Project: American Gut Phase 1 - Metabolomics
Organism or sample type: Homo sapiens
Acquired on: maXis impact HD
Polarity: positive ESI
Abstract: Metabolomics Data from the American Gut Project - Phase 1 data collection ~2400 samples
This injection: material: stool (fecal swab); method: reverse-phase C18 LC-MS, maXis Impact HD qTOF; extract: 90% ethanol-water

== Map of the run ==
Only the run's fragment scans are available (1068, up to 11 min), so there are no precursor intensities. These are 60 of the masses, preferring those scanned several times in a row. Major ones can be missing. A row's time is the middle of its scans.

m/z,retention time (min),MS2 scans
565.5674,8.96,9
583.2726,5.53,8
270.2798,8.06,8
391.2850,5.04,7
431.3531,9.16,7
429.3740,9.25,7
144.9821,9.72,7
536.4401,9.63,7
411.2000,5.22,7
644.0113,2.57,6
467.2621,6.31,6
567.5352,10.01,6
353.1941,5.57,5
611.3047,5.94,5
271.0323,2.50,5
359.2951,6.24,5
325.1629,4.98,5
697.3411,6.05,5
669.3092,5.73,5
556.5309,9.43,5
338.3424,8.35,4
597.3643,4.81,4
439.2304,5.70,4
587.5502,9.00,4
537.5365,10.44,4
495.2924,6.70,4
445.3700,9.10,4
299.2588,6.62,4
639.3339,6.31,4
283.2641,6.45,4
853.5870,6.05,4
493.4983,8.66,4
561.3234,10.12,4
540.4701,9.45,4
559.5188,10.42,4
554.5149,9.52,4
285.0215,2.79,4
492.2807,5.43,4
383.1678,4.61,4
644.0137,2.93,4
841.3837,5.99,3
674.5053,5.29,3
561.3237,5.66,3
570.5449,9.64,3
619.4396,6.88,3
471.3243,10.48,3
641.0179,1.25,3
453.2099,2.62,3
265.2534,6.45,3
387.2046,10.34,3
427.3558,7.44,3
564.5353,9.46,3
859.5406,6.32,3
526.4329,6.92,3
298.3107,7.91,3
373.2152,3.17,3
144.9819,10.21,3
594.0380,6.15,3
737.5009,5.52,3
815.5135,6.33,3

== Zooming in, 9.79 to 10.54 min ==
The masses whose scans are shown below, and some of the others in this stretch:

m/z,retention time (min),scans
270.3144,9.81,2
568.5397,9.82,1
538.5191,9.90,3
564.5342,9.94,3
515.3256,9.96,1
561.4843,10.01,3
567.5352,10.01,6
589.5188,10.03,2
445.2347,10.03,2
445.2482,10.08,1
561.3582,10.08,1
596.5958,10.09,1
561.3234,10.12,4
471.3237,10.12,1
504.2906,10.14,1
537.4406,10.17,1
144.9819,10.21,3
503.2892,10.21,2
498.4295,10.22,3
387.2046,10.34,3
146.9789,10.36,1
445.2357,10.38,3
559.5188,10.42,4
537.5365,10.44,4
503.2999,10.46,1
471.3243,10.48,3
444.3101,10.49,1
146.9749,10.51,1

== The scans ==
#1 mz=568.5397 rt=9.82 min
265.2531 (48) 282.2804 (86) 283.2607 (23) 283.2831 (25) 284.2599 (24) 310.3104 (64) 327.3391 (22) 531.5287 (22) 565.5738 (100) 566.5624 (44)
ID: Ion formula probably C36H71O4+. What was isolated is the M+1 isotope of that ion.

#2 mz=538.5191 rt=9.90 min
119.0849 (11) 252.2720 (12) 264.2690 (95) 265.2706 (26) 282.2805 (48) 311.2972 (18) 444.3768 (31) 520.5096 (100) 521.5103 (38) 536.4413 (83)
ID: Level 3: Cer 18:1;O2/16:0 | C34H67NO3 | [M+H]+.
Peak assignments:
- 119.0849 C9H11+
- 264.2690 C18H34N+
- 520.5096 C34H66NO2+ (loss of H2O)

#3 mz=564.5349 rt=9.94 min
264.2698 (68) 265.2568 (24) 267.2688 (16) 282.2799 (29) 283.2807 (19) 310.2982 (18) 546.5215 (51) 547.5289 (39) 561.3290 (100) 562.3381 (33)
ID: [M+H]+ of Cer 18:1;O2/18:1, C36H69NO3 (rule-based lipid annotation).
Peak assignments:
- 267.2688 C18H35O+
- 282.2799 C18H36NO+
- 546.5215 C36H68NO2+ (loss of H2O)

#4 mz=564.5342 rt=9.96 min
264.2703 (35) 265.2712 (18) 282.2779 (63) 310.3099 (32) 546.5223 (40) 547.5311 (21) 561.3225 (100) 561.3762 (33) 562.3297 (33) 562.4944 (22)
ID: ceramide; Cer 18:1;O2/18:1; C36H69NO3; [M+H]+.
Peak assignments:
- 282.2779 C18H36NO+
- 310.3099 C20H40NO+
- 546.5223 C36H68NO2+ (loss of H2O)

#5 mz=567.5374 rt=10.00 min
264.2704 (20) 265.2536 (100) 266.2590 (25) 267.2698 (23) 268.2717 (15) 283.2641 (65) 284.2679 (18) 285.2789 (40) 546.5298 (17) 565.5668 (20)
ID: Ion formula C36H71O4+; adduct and structure open. Confidence 1.00. Likely class: Fatty Acyls.
Peak assignments:
- 265.2536 C18H33O+
- 283.2641 C18H35O2+
- 285.2789 C18H37O2+

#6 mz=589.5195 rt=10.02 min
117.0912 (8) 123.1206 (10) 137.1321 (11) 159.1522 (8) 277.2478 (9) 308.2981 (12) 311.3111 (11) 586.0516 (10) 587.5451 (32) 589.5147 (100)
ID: Ion formula probably C38H69O4+. This scan alone may not settle the call.

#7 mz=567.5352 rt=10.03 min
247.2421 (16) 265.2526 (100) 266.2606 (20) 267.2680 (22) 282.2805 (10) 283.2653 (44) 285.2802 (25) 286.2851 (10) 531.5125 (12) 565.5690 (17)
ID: Ion formula C36H71O4+; adduct and structure open. Confidence 1.00. Likely class: Fatty Acyls.
Peak assignments:
- 247.2421 C18H31+
- 265.2526 C18H33O+
- 267.2680 C18H35O+
- 531.5125 C36H67O2+ (loss of 2 H2O)

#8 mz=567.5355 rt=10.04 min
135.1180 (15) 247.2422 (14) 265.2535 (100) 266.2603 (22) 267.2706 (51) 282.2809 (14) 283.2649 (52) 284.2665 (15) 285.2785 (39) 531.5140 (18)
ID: Ion formula C36H71O4+; adduct and structure open. Confidence 1.00. Likely class: Fatty Acyls.
Peak assignments:
- 247.2422 C18H31+
- 265.2535 C18H33O+
- 285.2785 C18H37O2+
- 531.5140 C36H67O2+ (loss of 2 H2O)

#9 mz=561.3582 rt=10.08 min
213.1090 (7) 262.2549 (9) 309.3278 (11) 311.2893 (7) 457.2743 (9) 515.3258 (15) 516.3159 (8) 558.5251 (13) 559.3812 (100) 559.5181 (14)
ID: No confident formula. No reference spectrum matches.

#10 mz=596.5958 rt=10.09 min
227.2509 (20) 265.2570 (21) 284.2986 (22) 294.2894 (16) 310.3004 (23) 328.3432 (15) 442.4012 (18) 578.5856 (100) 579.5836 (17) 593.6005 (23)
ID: Neutral losses: H2O to 578.5856. Candidate ion formulas, none certain: C38H78NO3+ 0.37. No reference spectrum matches.

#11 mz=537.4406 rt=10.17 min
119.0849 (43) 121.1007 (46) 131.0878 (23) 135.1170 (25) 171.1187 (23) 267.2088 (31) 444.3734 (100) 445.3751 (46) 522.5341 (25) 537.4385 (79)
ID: Fragments with one fitting formula: 135.1170 C10H15+, 121.1007 C9H13+, 119.0849 C9H11+. No confident formula. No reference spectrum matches.

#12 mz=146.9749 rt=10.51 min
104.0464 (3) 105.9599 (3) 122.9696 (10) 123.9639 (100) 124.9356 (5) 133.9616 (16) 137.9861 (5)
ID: Likely inorganic or metal-containing ion. Confidence 0.80.

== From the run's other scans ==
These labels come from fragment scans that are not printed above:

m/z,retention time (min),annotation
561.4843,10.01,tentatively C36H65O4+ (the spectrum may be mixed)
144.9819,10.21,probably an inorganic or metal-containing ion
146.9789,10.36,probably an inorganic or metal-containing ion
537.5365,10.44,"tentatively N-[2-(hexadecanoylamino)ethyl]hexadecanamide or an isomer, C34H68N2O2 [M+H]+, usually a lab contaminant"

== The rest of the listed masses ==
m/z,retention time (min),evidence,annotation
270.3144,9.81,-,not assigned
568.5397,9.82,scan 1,perhaps an isotope peak of C36H71O4+
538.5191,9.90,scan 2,"Cer 18:1;O2/16:0, C34H67NO3 [M+H]+"
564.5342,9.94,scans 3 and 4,"Cer 18:1;O2/18:1, C36H69NO3 [M+H]+"
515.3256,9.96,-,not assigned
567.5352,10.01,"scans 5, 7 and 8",C36H71O4+
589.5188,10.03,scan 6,tentatively C38H69O4+
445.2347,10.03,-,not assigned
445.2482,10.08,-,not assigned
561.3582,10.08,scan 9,not assigned
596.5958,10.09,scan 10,not assigned
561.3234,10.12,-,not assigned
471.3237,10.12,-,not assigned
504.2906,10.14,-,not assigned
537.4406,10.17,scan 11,not assigned
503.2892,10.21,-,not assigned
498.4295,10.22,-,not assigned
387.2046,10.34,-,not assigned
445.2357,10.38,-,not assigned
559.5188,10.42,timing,"probably [M+Na]+ of the molecule that gives 537.5365 (tentatively N-[2-(hexadecanoylamino)ethyl]hexadecanamide or an isomer), usually a lab contaminant"
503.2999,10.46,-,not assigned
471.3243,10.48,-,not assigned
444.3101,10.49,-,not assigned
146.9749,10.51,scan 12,probably an inorganic or metal-containing ion

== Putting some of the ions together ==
- At 10.44 min, 2 masses probably come from one molecule, tentatively N-[2-(hexadecanoylamino)ethyl]hexadecanamide or an isomer (C34H68N2O2), usually a lab contaminant: 537.5365 [M+H]+ and 559.5188 [M+Na]+.